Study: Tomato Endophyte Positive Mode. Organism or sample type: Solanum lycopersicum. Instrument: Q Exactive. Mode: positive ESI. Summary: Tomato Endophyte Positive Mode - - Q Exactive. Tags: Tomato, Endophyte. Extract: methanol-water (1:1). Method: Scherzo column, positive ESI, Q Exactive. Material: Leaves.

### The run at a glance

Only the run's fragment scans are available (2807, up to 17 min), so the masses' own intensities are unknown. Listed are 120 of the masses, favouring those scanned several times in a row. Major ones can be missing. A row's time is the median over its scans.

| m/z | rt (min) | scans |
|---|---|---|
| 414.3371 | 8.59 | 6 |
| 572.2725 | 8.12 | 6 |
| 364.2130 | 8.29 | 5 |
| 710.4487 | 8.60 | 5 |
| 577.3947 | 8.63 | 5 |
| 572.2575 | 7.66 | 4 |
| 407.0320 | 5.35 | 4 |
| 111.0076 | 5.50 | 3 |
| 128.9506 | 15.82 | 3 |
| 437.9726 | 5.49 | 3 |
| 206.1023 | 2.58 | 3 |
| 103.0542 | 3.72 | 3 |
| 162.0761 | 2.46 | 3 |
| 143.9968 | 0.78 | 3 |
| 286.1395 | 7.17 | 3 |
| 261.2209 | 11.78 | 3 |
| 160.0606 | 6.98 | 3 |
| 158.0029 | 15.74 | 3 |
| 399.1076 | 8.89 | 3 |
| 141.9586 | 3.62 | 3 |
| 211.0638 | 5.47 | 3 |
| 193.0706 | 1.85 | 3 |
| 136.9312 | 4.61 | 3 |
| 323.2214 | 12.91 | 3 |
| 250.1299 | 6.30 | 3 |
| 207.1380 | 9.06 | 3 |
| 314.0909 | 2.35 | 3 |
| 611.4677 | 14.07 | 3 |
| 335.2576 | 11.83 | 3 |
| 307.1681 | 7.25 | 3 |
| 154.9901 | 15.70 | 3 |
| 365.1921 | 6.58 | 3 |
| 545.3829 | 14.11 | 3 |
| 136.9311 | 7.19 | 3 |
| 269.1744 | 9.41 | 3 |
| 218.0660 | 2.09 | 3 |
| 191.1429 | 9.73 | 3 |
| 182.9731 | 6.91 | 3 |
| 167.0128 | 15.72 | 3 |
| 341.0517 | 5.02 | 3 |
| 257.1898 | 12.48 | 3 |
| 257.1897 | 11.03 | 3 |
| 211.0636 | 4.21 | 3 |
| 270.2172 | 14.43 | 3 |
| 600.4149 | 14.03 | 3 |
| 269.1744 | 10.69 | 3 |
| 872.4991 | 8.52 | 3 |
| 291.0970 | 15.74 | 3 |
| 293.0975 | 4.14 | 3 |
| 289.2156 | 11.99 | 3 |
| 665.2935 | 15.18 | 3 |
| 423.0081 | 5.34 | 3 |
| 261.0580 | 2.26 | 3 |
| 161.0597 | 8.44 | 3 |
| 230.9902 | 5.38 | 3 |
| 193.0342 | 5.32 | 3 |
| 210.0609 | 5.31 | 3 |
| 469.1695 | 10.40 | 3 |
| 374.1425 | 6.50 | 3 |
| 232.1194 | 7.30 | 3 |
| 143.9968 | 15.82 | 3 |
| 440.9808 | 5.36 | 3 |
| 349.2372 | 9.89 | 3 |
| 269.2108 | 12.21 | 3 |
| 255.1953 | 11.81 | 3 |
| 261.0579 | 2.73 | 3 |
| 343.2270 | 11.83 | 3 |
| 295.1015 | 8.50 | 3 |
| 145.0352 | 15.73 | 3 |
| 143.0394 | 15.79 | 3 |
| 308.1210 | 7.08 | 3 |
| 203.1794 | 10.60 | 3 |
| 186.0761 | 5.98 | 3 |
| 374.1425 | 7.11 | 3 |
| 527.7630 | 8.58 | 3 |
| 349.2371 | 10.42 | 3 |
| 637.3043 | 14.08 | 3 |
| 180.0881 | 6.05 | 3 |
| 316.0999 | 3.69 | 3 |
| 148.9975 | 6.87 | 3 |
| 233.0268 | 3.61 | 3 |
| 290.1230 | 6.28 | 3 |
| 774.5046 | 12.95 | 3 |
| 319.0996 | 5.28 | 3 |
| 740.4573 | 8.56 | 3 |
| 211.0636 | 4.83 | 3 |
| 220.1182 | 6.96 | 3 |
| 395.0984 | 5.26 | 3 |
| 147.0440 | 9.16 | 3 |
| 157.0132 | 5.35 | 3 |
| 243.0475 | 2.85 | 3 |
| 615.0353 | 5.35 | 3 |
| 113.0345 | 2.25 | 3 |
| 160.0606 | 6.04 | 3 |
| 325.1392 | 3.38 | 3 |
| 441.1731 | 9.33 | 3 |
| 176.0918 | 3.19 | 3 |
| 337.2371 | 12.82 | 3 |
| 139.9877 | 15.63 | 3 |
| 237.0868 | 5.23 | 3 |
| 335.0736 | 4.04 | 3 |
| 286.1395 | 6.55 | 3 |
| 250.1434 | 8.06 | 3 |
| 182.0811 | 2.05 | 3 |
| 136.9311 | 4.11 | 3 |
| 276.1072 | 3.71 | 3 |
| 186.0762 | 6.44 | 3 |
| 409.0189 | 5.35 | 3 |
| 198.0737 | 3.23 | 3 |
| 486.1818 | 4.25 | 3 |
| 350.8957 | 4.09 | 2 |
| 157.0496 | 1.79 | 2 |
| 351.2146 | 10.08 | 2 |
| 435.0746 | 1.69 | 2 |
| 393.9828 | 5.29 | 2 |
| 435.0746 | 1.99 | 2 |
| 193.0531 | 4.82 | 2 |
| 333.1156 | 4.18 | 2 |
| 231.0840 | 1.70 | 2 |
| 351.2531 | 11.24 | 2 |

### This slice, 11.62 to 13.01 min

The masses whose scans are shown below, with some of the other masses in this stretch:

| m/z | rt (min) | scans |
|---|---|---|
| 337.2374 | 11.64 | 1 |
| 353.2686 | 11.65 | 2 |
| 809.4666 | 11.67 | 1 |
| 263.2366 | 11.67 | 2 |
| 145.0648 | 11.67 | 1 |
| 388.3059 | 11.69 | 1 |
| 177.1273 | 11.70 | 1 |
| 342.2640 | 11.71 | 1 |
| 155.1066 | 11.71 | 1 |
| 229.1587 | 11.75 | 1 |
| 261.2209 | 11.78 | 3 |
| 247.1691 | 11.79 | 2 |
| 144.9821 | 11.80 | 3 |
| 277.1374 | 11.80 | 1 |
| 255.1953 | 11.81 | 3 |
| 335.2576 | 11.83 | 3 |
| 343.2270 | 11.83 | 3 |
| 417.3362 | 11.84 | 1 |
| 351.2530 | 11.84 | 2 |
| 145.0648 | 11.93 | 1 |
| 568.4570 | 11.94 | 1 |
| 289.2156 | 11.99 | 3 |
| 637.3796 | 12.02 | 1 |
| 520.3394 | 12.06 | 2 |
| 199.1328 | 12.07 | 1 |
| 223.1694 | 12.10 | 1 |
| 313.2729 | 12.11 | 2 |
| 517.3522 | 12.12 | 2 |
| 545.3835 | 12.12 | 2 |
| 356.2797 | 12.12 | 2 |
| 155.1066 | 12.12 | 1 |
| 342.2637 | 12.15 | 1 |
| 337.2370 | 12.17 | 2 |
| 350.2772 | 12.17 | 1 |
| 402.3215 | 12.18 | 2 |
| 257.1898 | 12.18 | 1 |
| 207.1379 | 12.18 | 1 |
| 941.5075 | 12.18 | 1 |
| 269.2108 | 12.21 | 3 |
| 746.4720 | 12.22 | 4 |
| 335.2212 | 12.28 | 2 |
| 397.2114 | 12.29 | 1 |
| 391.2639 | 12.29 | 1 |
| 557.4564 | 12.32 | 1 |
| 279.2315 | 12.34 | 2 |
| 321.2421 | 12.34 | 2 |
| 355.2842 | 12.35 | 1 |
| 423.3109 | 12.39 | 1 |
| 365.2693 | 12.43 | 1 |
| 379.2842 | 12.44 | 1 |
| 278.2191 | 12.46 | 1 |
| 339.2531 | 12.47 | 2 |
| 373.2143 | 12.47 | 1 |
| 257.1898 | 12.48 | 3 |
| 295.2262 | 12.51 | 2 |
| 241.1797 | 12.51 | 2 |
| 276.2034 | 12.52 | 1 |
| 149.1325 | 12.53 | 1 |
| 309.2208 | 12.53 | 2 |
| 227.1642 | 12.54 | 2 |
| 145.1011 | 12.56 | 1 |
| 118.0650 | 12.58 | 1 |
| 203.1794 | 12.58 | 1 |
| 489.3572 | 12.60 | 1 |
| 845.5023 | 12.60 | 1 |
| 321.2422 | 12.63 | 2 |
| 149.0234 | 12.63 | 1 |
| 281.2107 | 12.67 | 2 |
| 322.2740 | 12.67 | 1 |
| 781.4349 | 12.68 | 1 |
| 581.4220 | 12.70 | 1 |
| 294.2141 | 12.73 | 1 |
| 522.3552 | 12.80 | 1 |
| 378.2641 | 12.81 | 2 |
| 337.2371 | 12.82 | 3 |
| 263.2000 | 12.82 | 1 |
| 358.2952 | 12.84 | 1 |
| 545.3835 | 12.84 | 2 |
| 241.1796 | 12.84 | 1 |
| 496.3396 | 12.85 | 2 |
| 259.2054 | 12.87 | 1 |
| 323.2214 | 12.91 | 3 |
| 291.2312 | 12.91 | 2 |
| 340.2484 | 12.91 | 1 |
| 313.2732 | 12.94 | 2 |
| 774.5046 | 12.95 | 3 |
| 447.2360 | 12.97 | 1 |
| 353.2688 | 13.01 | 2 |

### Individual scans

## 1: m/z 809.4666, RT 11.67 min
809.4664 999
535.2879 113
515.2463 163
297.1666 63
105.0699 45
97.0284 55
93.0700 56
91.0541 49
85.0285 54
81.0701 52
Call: Ion formula probably C43H69O14+.
Peaks: m/z 809.4664 precursor; m/z 105.0699 C8H9+; m/z 97.0284 C5H5O2+; m/z 93.0700 C7H9+; m/z 91.0541 C7H7+; m/z 85.0285 C4H5O2+; m/z 81.0701 C6H9+

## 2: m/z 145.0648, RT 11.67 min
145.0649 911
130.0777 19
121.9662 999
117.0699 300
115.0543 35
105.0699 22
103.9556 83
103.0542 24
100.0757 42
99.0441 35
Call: Composition C10H9O+; not identified further.

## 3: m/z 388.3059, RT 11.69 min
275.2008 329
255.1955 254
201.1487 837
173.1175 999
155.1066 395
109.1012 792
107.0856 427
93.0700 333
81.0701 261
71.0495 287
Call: Composition C21H42NO5+; not identified further.
Peaks: m/z 275.2008 C18H27O2+; m/z 255.1955 C15H27O3+; m/z 201.1487 C11H21O3+; m/z 173.1175 C9H17O3+; m/z 155.1066 C9H15O2+; m/z 109.1012 C8H13+; m/z 107.0856 C8H11+; m/z 93.0700 C7H9+; m/z 81.0701 C6H9+; m/z 71.0495 C4H7O+

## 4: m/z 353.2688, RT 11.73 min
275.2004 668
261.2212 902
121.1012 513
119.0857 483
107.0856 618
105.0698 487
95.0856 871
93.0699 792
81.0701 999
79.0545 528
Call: A weak lead: MG 18:3, C21H36O4, [M+H]+.
Peaks: m/z 275.2004 C18H27O2+; m/z 261.2212 C18H29O+ (C3H8O3 lost); m/z 121.1012 C9H13+; m/z 119.0857 C9H11+; m/z 107.0856 C8H11+; m/z 105.0698 C8H9+; m/z 95.0856 C7H11+; m/z 93.0699 C7H9+; m/z 81.0701 C6H9+; m/z 79.0545 C6H7+

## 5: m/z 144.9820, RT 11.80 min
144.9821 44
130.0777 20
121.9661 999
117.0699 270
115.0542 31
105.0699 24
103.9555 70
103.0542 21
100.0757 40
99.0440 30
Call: Reads as inorganic or metal-containing ion. A better scan would help confirm this.

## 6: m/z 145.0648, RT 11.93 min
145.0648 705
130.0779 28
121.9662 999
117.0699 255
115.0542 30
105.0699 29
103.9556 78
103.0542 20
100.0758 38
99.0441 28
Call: Composition C10H9O+; not identified further.

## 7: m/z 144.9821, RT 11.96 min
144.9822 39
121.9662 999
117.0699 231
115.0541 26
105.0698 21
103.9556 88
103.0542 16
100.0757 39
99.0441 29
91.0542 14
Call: Reads as inorganic or metal-containing ion. A better scan would help confirm this.

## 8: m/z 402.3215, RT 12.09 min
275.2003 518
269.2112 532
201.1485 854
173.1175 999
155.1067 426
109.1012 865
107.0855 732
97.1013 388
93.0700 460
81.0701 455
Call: Ion formula probably C22H44NO5+.
Peaks: m/z 269.2112 C16H29O3+; m/z 201.1485 C11H21O3+; m/z 173.1175 C9H17O3+; m/z 155.1067 C9H15O2+; m/z 109.1012 C8H13+; m/z 107.0855 C8H11+; m/z 97.1013 C7H13+; m/z 93.0700 C7H9+; m/z 81.0701 C6H9+

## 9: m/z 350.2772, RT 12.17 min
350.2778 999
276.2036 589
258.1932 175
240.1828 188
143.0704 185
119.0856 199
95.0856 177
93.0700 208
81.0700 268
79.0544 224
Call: Small ions: 143.0704 C7H11O3+, 119.0856 C9H11+, 95.0856 C7H11+, 93.0700 C7H9+, 81.0700 C6H9+, 79.0544 C6H7+.

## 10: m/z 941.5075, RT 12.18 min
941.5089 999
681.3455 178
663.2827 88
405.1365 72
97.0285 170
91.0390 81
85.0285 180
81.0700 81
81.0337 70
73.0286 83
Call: C46H78NaO18+; most likely C46H78O18 as [M+Na]+. No structure assigned.
Peaks: m/z 941.5089 precursor; m/z 663.2827 C28H48NaO16+; m/z 405.1365 C15H26NaO11+; m/z 97.0285 C5H5O2+; m/z 91.0390 C3H7O3+; m/z 85.0285 C4H5O2+; m/z 81.0700 C6H9+; m/z 81.0337 C5H5O+; m/z 73.0286 C3H5O2+

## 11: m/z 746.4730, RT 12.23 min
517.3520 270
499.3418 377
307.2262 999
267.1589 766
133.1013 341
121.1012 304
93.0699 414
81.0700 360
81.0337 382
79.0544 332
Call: Small ions: 133.1013 C10H13+, 121.1012 C9H13+, 93.0699 C7H9+, 81.0700 C6H9+, 81.0337 C5H5O+, 79.0544 C6H7+. Formula candidates: C42H69NO8P+, score 0.12.

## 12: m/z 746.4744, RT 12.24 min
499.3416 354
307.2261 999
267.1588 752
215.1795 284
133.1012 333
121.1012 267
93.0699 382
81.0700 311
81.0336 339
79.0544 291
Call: Small ions: 133.1012 C10H13+, 121.1012 C9H13+, 93.0699 C7H9+, 81.0700 C6H9+, 81.0336 C5H5O+, 79.0544 C6H7+. Formula candidates: C42H69NO8P+, score 0.38.

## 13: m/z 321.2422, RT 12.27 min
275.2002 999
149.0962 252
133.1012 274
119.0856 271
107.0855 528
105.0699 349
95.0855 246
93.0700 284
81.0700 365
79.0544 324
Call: A weak lead: FA 18:4;O ethyl ester, C20H32O3, [M+H]+.
Peaks: m/z 275.2002 C18H27O2+ (C2H6O lost); m/z 149.0962 C10H13O+; m/z 133.1012 C10H13+; m/z 119.0856 C9H11+; m/z 107.0855 C8H11+; m/z 105.0699 C8H9+; m/z 95.0855 C7H11+; m/z 93.0700 C7H9+; m/z 81.0700 C6H9+; m/z 79.0544 C6H7+

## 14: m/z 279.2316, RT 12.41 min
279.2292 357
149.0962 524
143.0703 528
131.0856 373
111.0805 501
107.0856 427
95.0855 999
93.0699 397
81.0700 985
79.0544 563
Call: Probably FA 18:3, C18H30O2, as [M+H]+.
Peaks: m/z 279.2292 precursor; m/z 149.0962 C10H13O+; m/z 131.0856 C10H11+; m/z 111.0805 C7H11O+; m/z 107.0856 C8H11+; m/z 95.0855 C7H11+; m/z 93.0699 C7H9+; m/z 81.0700 C6H9+; m/z 79.0544 C6H7+

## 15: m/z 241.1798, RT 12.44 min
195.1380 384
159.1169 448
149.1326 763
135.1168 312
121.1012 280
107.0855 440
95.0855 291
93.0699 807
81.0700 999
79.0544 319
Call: A weak lead: FA 12:2;O ethyl ester, C14H24O3, [M+H]+.
Peaks: m/z 195.1380 C12H19O2+ (C2H6O lost); m/z 159.1169 C12H15+; m/z 149.1326 C11H17+ (C3H8O3 lost); m/z 135.1168 C10H15+; m/z 121.1012 C9H13+; m/z 107.0855 C8H11+; m/z 95.0855 C7H11+; m/z 93.0699 C7H9+; m/z 81.0700 C6H9+; m/z 79.0544 C6H7+

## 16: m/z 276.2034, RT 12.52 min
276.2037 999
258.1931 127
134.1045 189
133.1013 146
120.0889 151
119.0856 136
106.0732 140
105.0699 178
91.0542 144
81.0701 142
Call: Ion formula probably C18H27O2+. What was isolated is the M+1 isotope of that ion.

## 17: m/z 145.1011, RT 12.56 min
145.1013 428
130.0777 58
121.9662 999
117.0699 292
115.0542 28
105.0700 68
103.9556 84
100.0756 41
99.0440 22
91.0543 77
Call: Composition C11H13+; not identified further.

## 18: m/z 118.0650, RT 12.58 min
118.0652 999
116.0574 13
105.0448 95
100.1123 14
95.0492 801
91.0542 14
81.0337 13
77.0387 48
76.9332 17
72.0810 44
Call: Ion formula probably C8H8N+.

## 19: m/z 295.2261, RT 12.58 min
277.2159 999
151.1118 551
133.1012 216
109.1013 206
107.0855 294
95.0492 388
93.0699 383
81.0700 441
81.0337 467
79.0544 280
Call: A weak lead: FA 18:3;O, C18H30O3, [M+H]+.
Peaks: m/z 277.2159 C18H29O2+ (H2O lost); m/z 151.1118 C10H15O+; m/z 133.1012 C10H13+; m/z 109.1013 C8H13+; m/z 107.0855 C8H11+; m/z 95.0492 C6H7O+; m/z 93.0699 C7H9+; m/z 81.0700 C6H9+; m/z 81.0337 C5H5O+; m/z 79.0544 C6H7+

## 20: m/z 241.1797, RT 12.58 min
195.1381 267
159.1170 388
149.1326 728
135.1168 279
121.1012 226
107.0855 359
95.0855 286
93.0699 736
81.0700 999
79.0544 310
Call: A weak lead: FA 12:2;O ethyl ester, C14H24O3, [M+H]+.
Peaks: m/z 195.1381 C12H19O2+ (C2H6O lost); m/z 159.1170 C12H15+; m/z 149.1326 C11H17+ (C3H8O3 lost); m/z 135.1168 C10H15+; m/z 121.1012 C9H13+; m/z 107.0855 C8H11+; m/z 95.0855 C7H11+; m/z 93.0699 C7H9+; m/z 81.0700 C6H9+; m/z 79.0544 C6H7+

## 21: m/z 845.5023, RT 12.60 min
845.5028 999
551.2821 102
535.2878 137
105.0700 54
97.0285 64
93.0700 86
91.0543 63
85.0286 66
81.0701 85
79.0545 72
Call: Small ions: 105.0700 C8H9+, 97.0285 C5H5O2+, 93.0700 C7H9+, 91.0543 C7H7+, 85.0286 C4H5O2+, 81.0701 C6H9+, 79.0545 C6H7+. Commonly read as 91.0543 (benzyl or tropylium), though other structures fit.

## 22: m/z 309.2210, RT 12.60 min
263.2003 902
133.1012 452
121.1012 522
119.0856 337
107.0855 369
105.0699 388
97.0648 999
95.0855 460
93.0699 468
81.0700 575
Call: Composition C22H29O+; not identified further. A better scan would help confirm this.
Chance of each structure: CC(C=CC=C(C)C=CC1C(C)=CC(O)CC1(C)C)=CC=CC=O as [M+H-H2O]+ 0.15; CC(C=CC=C(C)C=CC=CC1=C(C)C=CCC1(C)C)=CC=O as [M+H]+ 0.09; 2,6,11,15-tetramethyloctadeca-2,4,6,8,10,12,14,16-octaenal, CC=CC(C)=CC=CC(C)=CC=CC=C(C)C=CC=C(C)C=O as [M+H]+ 0.03; something else 0.73
Peaks: m/z 133.1012 C10H13+; m/z 121.1012 C9H13+; m/z 119.0856 C9H11+; m/z 107.0855 C8H11+; m/z 105.0699 C8H9+; m/z 97.0648 C6H9O+; m/z 95.0855 C7H11+; m/z 93.0699 C7H9+; m/z 81.0700 C6H9+

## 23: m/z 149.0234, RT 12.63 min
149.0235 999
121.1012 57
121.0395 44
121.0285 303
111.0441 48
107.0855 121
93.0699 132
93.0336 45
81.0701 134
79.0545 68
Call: Composition C8H5O3+; not identified further.

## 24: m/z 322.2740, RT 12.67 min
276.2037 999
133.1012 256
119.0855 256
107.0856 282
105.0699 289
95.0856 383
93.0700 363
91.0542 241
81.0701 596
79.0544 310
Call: Composition C20H36NO2+; not identified further.
Peaks: m/z 133.1012 C10H13+; m/z 119.0855 C9H11+; m/z 107.0856 C8H11+; m/z 105.0699 C8H9+; m/z 95.0856 C7H11+; m/z 93.0700 C7H9+; m/z 91.0542 C7H7+; m/z 81.0701 C6H9+; m/z 79.0544 C6H7+

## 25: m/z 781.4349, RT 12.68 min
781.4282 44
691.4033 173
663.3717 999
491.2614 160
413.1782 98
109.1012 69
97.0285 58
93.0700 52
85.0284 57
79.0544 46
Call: Small ions: 109.1012 C8H13+, 97.0285 C5H5O2+, 93.0700 C7H9+, 85.0284 C4H5O2+.

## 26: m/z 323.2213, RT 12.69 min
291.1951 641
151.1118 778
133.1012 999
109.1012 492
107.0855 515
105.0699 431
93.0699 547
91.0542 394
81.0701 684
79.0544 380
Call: A weak lead: FA 18:4;O2 methyl ester, C19H30O4, [M+H]+.
Peaks: m/z 291.1951 C18H27O3+ (CH4O lost); m/z 151.1118 C10H15O+; m/z 133.1012 C10H13+; m/z 109.1012 C8H13+; m/z 107.0855 C8H11+; m/z 105.0699 C8H9+; m/z 93.0699 C7H9+; m/z 91.0542 C7H7+; m/z 81.0701 C6H9+; m/z 79.0544 C6H7+

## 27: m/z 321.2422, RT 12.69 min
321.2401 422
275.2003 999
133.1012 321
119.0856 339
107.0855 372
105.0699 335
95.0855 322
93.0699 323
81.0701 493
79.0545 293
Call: A weak lead: FA 18:4;O ethyl ester, C20H32O3, [M+H]+.
Peaks: m/z 321.2401 precursor; m/z 275.2003 C18H27O2+ (C2H6O lost); m/z 133.1012 C10H13+; m/z 119.0856 C9H11+; m/z 107.0855 C8H11+; m/z 105.0699 C8H9+; m/z 95.0855 C7H11+; m/z 93.0699 C7H9+; m/z 81.0701 C6H9+; m/z 79.0545 C6H7+

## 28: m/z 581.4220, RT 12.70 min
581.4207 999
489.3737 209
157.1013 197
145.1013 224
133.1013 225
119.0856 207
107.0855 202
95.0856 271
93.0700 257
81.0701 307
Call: Formula candidates: C37H57O5+, score 0.59. Assuming C37H57O5+: peaks explained: 489.3737 C34H49O2+, 157.1013 C12H13+, 145.1013 C11H13+, 133.1013 C10H13+, 119.0856 C9H11+, 107.0855 C8H11+, 95.0856 C7H11+, 93.0700 C7H9+, 81.0701 C6H9+.

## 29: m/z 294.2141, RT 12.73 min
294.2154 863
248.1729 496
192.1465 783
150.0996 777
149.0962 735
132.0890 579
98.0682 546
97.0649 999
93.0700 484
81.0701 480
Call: Composition C18H29O3+; not identified further. What was isolated is the M+1 isotope of that ion.

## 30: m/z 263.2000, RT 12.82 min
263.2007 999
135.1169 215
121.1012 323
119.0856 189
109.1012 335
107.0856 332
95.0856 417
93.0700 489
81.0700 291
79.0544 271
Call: A weak lead: FA 17:3;O, C17H28O3, [M+H-H2O]+.
Peaks: m/z 263.2007 precursor; m/z 135.1169 C10H15+; m/z 121.1012 C9H13+; m/z 119.0856 C9H11+; m/z 109.1012 C8H13+; m/z 107.0856 C8H11+; m/z 95.0856 C7H11+; m/z 93.0700 C7H9+; m/z 81.0700 C6H9+; m/z 79.0544 C6H7+

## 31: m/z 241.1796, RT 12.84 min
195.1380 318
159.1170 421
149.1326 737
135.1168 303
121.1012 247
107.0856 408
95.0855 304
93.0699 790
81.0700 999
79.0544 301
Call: A weak lead: FA 12:2;O ethyl ester, C14H24O3, [M+H]+.
Peaks: m/z 195.1380 C12H19O2+ (C2H6O lost); m/z 159.1170 C12H15+; m/z 149.1326 C11H17+ (C3H8O3 lost); m/z 135.1168 C10H15+; m/z 121.1012 C9H13+; m/z 107.0856 C8H11+; m/z 95.0855 C7H11+; m/z 93.0699 C7H9+; m/z 81.0700 C6H9+; m/z 79.0544 C6H7+

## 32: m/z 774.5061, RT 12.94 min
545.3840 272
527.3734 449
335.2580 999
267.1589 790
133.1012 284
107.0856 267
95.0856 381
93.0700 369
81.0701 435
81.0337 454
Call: Small ions: 133.1012 C10H13+, 107.0856 C8H11+, 95.0856 C7H11+, 93.0700 C7H9+, 81.0701 C6H9+, 81.0337 C5H5O+.

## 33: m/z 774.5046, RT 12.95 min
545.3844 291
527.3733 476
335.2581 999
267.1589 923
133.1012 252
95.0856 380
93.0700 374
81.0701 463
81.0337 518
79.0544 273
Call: Small ions: 133.1012 C10H13+, 95.0856 C7H11+, 93.0700 C7H9+, 81.0701 C6H9+, 81.0337 C5H5O+, 79.0544 C6H7+.

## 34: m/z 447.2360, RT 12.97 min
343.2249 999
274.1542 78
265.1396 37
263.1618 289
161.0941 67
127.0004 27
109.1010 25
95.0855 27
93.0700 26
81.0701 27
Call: Formula candidates: C23H36NaO7+, score 0.23.

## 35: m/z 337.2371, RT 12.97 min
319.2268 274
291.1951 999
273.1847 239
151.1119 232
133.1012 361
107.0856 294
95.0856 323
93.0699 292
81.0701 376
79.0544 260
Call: A weak lead: FA 18:4;O2 ethyl ester, C20H32O4, [M+H]+.
Peaks: m/z 319.2268 C20H31O3+ (H2O lost); m/z 291.1951 C18H27O3+ (C2H6O lost); m/z 273.1847 C18H25O2+; m/z 151.1119 C10H15O+; m/z 133.1012 C10H13+; m/z 107.0856 C8H11+; m/z 95.0856 C7H11+; m/z 93.0699 C7H9+; m/z 81.0701 C6H9+; m/z 79.0544 C6H7+

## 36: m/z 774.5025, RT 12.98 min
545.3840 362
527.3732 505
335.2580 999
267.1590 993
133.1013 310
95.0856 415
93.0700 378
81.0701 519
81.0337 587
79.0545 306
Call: Ion formula probably C40H72NO13+. Another ion of the same compound would help confirm this.
Peaks: m/z 335.2580 C21H35O3+; m/z 267.1590 C15H23O4+; m/z 133.1013 C10H13+; m/z 95.0856 C7H11+; m/z 93.0700 C7H9+; m/z 81.0701 C6H9+; m/z 81.0337 C5H5O+; m/z 79.0545 C6H7+

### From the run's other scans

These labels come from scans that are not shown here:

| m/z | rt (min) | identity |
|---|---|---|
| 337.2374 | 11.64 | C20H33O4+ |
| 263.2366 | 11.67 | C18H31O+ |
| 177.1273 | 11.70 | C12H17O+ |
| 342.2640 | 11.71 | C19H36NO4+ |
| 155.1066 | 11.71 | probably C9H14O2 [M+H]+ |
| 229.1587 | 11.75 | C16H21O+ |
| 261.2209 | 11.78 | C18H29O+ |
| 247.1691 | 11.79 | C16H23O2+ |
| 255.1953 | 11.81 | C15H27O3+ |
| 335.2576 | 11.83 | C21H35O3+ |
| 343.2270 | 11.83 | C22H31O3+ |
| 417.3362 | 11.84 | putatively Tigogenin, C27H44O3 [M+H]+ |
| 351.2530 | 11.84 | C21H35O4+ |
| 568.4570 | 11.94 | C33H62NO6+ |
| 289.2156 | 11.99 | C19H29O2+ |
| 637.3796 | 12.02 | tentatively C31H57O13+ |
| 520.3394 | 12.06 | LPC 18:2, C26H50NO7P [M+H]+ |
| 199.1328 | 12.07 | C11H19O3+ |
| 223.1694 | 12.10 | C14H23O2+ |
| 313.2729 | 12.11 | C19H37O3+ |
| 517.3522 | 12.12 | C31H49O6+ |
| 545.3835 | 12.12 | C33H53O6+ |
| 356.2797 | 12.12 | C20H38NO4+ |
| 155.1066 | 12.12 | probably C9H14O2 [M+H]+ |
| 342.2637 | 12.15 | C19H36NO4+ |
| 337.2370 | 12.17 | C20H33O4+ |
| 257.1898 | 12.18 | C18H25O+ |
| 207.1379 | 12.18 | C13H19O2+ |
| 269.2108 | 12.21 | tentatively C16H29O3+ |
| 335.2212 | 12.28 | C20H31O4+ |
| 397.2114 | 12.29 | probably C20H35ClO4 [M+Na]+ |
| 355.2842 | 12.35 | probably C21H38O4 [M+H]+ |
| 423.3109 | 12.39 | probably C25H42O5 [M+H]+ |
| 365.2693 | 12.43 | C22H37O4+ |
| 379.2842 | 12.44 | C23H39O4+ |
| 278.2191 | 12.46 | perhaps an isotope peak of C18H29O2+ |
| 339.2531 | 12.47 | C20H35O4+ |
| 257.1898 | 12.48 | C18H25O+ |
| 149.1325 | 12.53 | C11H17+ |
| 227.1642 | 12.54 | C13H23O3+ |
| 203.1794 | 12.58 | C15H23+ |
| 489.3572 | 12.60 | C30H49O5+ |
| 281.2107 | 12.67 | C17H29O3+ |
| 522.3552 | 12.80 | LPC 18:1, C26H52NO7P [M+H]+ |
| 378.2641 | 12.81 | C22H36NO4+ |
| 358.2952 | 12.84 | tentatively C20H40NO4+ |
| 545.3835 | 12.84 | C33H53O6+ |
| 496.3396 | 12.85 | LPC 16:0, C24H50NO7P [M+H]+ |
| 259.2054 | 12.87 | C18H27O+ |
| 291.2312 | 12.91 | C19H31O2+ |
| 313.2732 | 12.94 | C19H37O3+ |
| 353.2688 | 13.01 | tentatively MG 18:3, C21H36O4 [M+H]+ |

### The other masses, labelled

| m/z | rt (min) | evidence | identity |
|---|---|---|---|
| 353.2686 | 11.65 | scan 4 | tentatively MG 18:3, C21H36O4 [M+H]+ |
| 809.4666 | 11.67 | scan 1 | tentatively C43H69O14+ |
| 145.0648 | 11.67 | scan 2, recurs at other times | probably C10H9O+ (perhaps background, or a peak's tail) |
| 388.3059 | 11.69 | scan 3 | C21H42NO5+ |
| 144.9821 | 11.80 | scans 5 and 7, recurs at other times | probably an inorganic or metal-containing ion (perhaps background, or a peak's tail) |
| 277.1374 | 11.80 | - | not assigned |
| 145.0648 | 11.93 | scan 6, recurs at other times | probably C10H9O+ (perhaps background, or a peak's tail) |
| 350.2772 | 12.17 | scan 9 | not assigned |
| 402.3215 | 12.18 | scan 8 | tentatively C22H44NO5+ |
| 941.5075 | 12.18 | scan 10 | probably C46H78O18 [M+Na]+ |
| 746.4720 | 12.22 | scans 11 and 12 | not assigned |
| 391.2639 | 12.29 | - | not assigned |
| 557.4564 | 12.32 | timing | probably [2M+H]+ of the molecule that gives 279.2315 (likely FA 18:3) |
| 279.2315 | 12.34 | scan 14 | likely FA 18:3, C18H30O2 [M+H]+ |
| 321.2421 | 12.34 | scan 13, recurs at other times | tentatively FA 18:4;O ethyl ester, C20H32O3 [M+H]+ (perhaps background, or a peak's tail) |
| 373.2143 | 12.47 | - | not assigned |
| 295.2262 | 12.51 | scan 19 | tentatively FA 18:3;O, C18H30O3 [M+H]+ |
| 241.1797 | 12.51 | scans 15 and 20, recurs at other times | tentatively FA 12:2;O ethyl ester, C14H24O3 [M+H]+ (perhaps background, or a peak's tail) |
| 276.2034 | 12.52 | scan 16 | perhaps an isotope peak of C18H27O2+ |
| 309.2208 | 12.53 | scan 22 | probably C22H29O+ |
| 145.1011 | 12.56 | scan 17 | probably C11H13+ |
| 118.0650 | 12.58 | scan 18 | tentatively C8H8N+ |
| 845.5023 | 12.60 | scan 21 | not assigned |
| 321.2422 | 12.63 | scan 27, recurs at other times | tentatively FA 18:4;O ethyl ester, C20H32O3 [M+H]+ (perhaps background, or a peak's tail) |
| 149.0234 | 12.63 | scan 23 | probably C8H5O3+ |
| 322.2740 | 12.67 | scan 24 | C20H36NO2+ |
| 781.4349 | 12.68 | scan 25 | not assigned |
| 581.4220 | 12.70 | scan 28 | not assigned |
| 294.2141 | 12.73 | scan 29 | perhaps an isotope peak of C18H29O3+ |
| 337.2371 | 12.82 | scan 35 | tentatively FA 18:4;O2 ethyl ester, C20H32O4 [M+H]+ |
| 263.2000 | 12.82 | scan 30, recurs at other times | tentatively FA 17:3;O, C17H28O3 [M+H-H2O]+ (perhaps background, or a peak's tail) |
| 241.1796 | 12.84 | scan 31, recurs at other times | tentatively FA 12:2;O ethyl ester, C14H24O3 [M+H]+ (perhaps background, or a peak's tail) |
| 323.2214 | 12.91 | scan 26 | tentatively FA 18:4;O2 methyl ester, C19H30O4 [M+H]+ |
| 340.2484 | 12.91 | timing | probably [M+NH4]+ of the molecule that gives 323.2214 (tentatively FA 18:4;O2 methyl ester) |
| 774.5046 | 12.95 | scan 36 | tentatively C40H72NO13+ |
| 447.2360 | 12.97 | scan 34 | not assigned |

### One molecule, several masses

- At 12.34 min, 2 masses probably come from one molecule, likely FA 18:3 (C18H30O2): 279.2315 [M+H]+ and 557.4564 [2M+H]+.
- At 12.91 min, 2 masses probably come from one molecule, tentatively FA 18:4;O2 methyl ester (C19H30O4): 323.2214 [M+H]+ and 340.2484 [M+NH4]+.